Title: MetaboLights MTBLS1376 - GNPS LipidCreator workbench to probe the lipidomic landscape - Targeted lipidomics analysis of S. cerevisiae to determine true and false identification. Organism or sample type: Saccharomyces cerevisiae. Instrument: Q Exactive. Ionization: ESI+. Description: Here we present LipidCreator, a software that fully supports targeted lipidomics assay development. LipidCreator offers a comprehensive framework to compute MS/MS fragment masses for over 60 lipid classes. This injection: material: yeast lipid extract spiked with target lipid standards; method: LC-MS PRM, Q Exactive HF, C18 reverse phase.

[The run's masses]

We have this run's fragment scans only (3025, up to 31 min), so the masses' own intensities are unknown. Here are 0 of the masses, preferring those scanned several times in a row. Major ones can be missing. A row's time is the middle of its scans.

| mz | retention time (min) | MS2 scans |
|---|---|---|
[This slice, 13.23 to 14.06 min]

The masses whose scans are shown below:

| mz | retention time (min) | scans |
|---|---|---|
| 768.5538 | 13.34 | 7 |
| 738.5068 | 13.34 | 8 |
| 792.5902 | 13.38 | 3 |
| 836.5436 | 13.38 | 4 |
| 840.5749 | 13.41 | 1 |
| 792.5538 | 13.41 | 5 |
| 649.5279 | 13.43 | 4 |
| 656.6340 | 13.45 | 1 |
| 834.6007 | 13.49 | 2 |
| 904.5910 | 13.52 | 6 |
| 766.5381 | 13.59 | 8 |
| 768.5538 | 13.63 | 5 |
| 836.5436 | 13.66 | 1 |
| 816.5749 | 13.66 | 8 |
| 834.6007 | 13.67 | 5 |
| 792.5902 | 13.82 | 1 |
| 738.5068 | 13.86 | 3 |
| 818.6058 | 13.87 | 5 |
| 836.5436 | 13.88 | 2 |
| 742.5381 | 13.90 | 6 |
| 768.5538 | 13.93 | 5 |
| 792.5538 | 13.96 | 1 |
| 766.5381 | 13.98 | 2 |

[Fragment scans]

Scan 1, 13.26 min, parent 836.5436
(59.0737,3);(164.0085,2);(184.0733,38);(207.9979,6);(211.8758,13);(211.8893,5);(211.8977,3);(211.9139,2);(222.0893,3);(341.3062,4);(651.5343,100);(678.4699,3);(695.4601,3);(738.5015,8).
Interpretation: phosphatidylserine; PS 40:6; C46H78NO10P; [M+H]+. Sum composition; the individual chains are not resolved.
Assigned peaks: 341.3062 C21H41O3+

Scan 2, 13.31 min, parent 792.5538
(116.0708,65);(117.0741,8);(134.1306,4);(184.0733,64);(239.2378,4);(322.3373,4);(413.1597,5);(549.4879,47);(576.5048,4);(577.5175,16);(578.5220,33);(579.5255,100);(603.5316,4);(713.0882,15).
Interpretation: Best ion formula, uncertain: C45H79NO8P+.
Assigned peaks: 116.0708 C5H10NO2+; 239.2378 C16H31O+; 549.4879 C35H65O4+

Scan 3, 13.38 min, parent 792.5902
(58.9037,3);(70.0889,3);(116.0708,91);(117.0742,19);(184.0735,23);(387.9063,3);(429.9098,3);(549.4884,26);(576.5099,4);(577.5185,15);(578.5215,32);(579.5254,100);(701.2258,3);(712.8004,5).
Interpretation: Tentatively the lipid PC 38:4 (C46H84NO8P, [M+H-H2O]+).
Assigned peaks: 116.0708 C5H10NO2+; 549.4884 C35H65O4+; 577.5185 C37H69O4+

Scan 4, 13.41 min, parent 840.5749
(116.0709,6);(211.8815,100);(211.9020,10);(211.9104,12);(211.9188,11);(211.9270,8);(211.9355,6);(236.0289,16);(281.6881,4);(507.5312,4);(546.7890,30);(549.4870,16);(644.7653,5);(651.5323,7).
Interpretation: Best ion formula, uncertain: C46H83NO10P+. A better scan would help confirm this. Some main peaks are unassigned, so the spectrum may be mixed.

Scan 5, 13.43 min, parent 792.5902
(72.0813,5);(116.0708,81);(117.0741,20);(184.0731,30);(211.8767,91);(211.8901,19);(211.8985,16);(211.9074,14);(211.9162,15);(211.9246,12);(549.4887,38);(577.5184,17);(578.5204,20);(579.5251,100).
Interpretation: Best ion formula, uncertain: C46H83NO7P+.

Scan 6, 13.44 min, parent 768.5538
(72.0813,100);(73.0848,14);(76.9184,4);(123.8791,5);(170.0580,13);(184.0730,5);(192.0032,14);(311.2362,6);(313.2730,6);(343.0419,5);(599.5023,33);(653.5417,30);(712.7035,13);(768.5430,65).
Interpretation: Tentatively CCCCCC=CCC=CCC=CCC=CCCCC(=O)OC(COC(=O)CCCCCCCCCCCCCCC)COP(=O)(O)OCCN(C)C or a related isomer (C43H78NO8P, [M+H]+).
Candidates for C43H78NO8P [M+H]+, with the chance of each: 20% CCCCCC=CCC=CCC=CCC=CCCCC(=O)OC(COC(=O)CCCCCCCCCCCCCCC)COP(=O)(O)OCCN(C)C; 19% CCCCCC=CCC=CCC=CCC=CCCCC(=O)OCC(COP(=O)(O)OCCN(C)C)OC(=O)CCCCCCCCCCCCCCC; 11% CCCCCC=CCC=CCCCCCCCC(=O)OCC(COP(=O)(O)OCCN(C)C)OC(=O)CCCCCCCC=CCC=CCCCCC; 50% none of these
Assigned peaks: 72.0813 C4H10N+; 170.0580 C4H13NO4P+; 599.5023 C39H67O4+

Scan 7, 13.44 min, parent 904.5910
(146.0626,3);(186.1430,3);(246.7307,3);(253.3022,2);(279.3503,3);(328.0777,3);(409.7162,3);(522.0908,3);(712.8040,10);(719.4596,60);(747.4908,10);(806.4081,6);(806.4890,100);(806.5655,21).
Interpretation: Best ion formula, uncertain: C47H87NO13P+.

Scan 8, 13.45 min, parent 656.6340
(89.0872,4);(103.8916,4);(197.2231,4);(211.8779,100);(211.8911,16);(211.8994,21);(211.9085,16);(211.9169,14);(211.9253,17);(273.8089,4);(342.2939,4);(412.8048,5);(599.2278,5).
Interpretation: Reads as inorganic or metal-containing ion.

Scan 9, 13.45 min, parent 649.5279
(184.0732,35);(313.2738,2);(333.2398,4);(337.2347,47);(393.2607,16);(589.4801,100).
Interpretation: Best ion formula, uncertain: C35H74N2O6P+.

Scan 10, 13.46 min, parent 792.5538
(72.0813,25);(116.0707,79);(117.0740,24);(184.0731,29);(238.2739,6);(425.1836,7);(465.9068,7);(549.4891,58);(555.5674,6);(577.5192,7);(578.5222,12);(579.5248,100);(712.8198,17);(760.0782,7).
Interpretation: Best ion formula, uncertain: C45H79NO8P+.
Assigned peaks: 72.0813 C4H10N+; 116.0707 C5H10NO2+; 549.4891 C35H65O4+; 577.5192 C37H69O4+

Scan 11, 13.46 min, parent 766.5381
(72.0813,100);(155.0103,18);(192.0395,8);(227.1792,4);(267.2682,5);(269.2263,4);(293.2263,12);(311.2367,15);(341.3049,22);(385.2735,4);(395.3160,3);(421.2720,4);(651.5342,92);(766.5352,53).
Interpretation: Best ion formula, uncertain: C43H77NO8P+.
Assigned peaks: 155.0103 C3H8O5P+; 267.2682 C18H35O+; 269.2263 C20H29+; 293.2263 C22H29+; 311.2367 C22H31O+; 341.3049 C21H41O3+; 421.2720 C21H42O6P+; 651.5342 C39H74NO4P+•; 766.5352 C43H77NO8P+ (precursor)

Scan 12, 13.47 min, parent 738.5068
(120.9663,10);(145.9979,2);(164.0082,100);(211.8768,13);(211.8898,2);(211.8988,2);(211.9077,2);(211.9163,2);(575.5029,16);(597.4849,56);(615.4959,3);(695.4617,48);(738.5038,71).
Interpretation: Ion C39H74NNaO8P+, likely [M+Na]+ of C39H74NO8P; structure open. Likely class: Glycerophospholipids.
Assigned peaks: 164.0082 C2H8NNaO4P+; 597.4849 C37H66NaO4+; 695.4617 C37H69NaO8P+ (loss of C2H5N); 738.5038 C39H74NNaO8P+ (precursor)

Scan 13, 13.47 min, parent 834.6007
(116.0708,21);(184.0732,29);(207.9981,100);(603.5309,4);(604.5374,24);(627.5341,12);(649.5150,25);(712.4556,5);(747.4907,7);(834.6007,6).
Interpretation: Best ion formula, uncertain: C48H85NO8P+.

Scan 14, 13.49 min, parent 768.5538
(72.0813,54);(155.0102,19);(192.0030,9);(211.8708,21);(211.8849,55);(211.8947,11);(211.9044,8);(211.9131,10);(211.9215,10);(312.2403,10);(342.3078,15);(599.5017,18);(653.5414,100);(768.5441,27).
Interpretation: The ion is C43H79NO8P+.

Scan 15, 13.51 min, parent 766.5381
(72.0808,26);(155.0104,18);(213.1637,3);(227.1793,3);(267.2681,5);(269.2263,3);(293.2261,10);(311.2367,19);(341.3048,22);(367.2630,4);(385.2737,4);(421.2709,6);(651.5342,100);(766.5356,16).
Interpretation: Best ion formula, uncertain: C43H77NO8P+. Likely class: Glycerophospholipids.
Assigned peaks: 155.0104 C3H8O5P+; 267.2681 C18H35O+; 293.2261 C22H29+; 311.2367 C22H31O+; 341.3048 C21H41O3+; 367.2630 C25H35O2+; 385.2737 C25H37O3+; 421.2709 C21H42O6P+; 651.5342 C39H74NO4P+•; 766.5356 C43H77NO8P+ (precursor)

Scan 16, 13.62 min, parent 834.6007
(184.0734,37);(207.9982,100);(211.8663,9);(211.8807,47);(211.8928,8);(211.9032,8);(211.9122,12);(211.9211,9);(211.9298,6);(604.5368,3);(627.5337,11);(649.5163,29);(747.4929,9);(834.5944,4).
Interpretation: The ion is C48H85NO8P+. A better scan would help confirm this.

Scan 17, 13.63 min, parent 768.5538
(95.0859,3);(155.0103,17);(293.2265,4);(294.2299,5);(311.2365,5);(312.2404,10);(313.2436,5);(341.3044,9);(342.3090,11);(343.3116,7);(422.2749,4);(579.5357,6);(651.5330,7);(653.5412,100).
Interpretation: The ion is C43H79NO8P+. A better scan would help confirm this.

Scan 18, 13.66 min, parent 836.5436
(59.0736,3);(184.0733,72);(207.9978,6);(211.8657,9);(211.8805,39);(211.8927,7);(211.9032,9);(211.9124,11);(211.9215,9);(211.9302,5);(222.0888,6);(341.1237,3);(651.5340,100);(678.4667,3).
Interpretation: PS 40:6, C46H78NO10P, [M+H]+; phosphatidylserine by its class-specific fragments.
Assigned peaks: 222.0888 C8H17NO4P+

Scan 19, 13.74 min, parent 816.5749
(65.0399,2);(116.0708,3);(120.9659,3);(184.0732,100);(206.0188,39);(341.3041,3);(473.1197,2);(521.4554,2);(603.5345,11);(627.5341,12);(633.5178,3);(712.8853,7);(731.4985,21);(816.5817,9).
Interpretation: Likely the lipid PS 38:2 (C44H82NO10P, [M+H]+).
Assigned peaks: 603.5345 C39H71O4+; 627.5341 C41H71O4+; 816.5817 C44H83NO10P+ (precursor)

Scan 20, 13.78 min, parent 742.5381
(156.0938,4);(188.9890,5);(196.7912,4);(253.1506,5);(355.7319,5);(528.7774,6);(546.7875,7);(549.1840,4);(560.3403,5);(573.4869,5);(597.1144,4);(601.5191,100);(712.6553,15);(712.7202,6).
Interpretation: Fragments are those of a phosphatidylethanolamine. Mass fits PE 36:3, C41H76NO8P, as [M+H]+.
Assigned peaks: 573.4869 C37H65O4+; 601.5191 C39H69O4+

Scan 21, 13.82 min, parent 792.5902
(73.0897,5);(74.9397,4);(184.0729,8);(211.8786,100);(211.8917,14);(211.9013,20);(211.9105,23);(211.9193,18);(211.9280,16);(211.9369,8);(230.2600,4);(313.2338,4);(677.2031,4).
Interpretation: Best ion formula, uncertain: C46H83NO7P+. Some main peaks are unassigned, so the spectrum may be mixed.

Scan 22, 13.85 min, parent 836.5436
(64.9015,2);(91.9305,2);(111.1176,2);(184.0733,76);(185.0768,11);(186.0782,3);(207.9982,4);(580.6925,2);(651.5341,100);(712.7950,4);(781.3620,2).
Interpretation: Fragments are those of a phosphatidylserine. Mass fits PS 40:6, C46H78NO10P, as [M+H]+. Only the total of carbons and double bonds is known.

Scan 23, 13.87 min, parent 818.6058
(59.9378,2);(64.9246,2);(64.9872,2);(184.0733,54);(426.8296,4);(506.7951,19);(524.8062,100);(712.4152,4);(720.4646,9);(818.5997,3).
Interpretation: Lipid: PC O-40:7 (C48H84NO7P, [M+H]+).

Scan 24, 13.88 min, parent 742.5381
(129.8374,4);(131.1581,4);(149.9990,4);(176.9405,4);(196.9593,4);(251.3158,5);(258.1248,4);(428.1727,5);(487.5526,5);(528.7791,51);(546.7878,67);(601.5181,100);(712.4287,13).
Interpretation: Level 3: PE 36:3 | C41H76NO8P | [M+H]+. Only the total of carbons and double bonds is known.
Assigned peaks: 601.5181 C39H69O4+

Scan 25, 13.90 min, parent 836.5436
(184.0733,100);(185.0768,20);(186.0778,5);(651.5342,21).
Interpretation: Ion C46H79NO10P+, likely [M+H]+ of C46H78NO10P; structure open. Likely class: Glycerophospholipids.

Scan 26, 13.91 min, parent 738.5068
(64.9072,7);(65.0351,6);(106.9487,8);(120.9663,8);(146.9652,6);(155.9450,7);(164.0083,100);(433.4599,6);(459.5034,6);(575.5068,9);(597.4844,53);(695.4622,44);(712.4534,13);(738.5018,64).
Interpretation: Ion C39H74NNaO8P+, likely [M+Na]+ of C39H74NO8P; structure open. Likely class: Glycerophospholipids.
Assigned peaks: 155.9450 C2NNaO4P+; 164.0083 C2H8NNaO4P+; 597.4844 C37H66NaO4+; 695.4622 C37H69NaO8P+ (loss of C2H5N); 738.5018 C39H74NNaO8P+ (precursor)

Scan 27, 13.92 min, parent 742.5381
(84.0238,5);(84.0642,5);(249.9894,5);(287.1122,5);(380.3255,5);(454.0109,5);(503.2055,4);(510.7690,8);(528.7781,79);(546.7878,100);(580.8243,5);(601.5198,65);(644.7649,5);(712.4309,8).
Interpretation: Level 3: PE 36:3 | C41H76NO8P | [M+H]+.
Assigned peaks: 601.5198 C39H69O4+

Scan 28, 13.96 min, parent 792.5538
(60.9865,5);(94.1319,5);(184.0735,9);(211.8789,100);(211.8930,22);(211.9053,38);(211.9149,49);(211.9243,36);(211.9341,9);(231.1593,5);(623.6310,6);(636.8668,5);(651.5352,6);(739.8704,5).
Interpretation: Best ion formula, uncertain: C45H79NO8P+. A better scan would help confirm this. Some main peaks are unassigned, so the spectrum may be mixed.

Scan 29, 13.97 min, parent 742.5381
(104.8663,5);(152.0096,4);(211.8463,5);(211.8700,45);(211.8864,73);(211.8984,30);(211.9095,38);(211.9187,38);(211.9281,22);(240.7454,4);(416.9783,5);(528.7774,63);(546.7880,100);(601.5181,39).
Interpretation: Fragments are those of a phosphatidylethanolamine. Mass fits PE 36:3, C41H76NO8P, as [M+H]+.
Assigned peaks: 601.5181 C39H69O4+

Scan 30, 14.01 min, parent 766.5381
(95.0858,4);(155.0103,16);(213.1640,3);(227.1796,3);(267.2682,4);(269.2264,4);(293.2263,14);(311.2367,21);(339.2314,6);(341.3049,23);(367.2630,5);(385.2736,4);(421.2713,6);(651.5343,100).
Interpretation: Best ion formula, uncertain: C43H77NO8P+.
Assigned peaks: 155.0103 C3H8O5P+; 267.2682 C18H35O+; 293.2263 C22H29+; 311.2367 C22H31O+; 339.2314 C23H31O2+; 341.3049 C21H41O3+; 367.2630 C25H35O2+; 385.2736 C25H37O3+; 421.2713 C21H42O6P+; 651.5343 C39H74NO4P+•

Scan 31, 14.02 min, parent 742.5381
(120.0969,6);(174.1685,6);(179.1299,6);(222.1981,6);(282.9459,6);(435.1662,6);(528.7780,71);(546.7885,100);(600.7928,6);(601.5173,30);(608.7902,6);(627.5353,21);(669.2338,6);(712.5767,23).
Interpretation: PE 36:3, C41H76NO8P, [M+H]+; phosphatidylethanolamine by its class-specific fragments.

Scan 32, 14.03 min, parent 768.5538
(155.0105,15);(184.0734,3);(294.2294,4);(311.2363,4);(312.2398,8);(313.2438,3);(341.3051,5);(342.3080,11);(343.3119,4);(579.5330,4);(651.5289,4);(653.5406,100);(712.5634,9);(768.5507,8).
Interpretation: The ion is C43H79NO8P+. A better scan would help confirm this.

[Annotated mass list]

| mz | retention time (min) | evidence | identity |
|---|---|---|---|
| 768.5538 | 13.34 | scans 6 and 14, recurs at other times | tentatively CCCCCC=CCC=CCC=CCC=CCCCC(=O)OC(COC(=O)CCCCCCCCCCCCCCC)COP(=O)(O)OCCN(C)C or an isomer, C43H78NO8P [M+H]+ (perhaps background, or a peak's tail) |
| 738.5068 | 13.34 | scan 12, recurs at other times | probably C39H74NO8P [M+Na]+ (perhaps background, or a peak's tail) |
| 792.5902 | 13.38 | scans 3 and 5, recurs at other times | tentatively PC 38:4, C46H84NO8P [M+H-H2O]+ (perhaps background, or a peak's tail) |
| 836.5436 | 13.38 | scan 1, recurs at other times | PS 40:6, C46H78NO10P [M+H]+ (perhaps background, or a peak's tail) |
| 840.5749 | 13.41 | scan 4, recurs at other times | tentatively C46H83NO10P+ (the spectrum may be mixed) (perhaps background, or a peak's tail) |
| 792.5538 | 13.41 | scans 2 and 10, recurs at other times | tentatively C45H79NO8P+ (perhaps background, or a peak's tail) |
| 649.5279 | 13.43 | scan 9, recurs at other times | tentatively C35H74N2O6P+ (perhaps background, or a peak's tail) |
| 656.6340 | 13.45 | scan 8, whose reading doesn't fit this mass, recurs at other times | not assigned (perhaps background, or a peak's tail) |
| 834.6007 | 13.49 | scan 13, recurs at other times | tentatively C48H85NO8P+ (perhaps background, or a peak's tail) |
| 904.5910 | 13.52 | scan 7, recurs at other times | tentatively C47H87NO13P+ (perhaps background, or a peak's tail) |
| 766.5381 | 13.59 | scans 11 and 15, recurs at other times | tentatively C43H77NO8P+ (perhaps background, or a peak's tail) |
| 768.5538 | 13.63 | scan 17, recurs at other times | probably C43H79NO8P+ (perhaps background, or a peak's tail) |
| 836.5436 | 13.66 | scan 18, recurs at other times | PS 40:6, C46H78NO10P [M+H]+ (perhaps background, or a peak's tail) |
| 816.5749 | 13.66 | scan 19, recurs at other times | likely PS 38:2, C44H82NO10P [M+H]+ (perhaps background, or a peak's tail) |
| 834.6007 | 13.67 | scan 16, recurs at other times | probably C48H85NO8P+ (perhaps background, or a peak's tail) |
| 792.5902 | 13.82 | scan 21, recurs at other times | tentatively C46H83NO7P+ (the spectrum may be mixed) (perhaps background, or a peak's tail) |
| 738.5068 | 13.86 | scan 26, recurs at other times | probably C39H74NO8P [M+Na]+ (perhaps background, or a peak's tail) |
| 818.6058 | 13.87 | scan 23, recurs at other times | PC O-40:7, C48H84NO7P [M+H]+ (perhaps background, or a peak's tail) |
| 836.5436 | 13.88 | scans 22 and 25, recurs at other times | PS 40:6, C46H78NO10P [M+H]+ (perhaps background, or a peak's tail) |
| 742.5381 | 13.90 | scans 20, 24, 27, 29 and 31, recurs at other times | PE 36:3, C41H76NO8P [M+H]+ (perhaps background, or a peak's tail) |
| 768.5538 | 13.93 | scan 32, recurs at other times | probably C43H79NO8P+ (perhaps background, or a peak's tail) |
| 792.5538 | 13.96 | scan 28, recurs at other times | tentatively C45H79NO8P+ (the spectrum may be mixed) (perhaps background, or a peak's tail) |
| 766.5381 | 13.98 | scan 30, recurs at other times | tentatively C43H77NO8P+ (perhaps background, or a peak's tail) |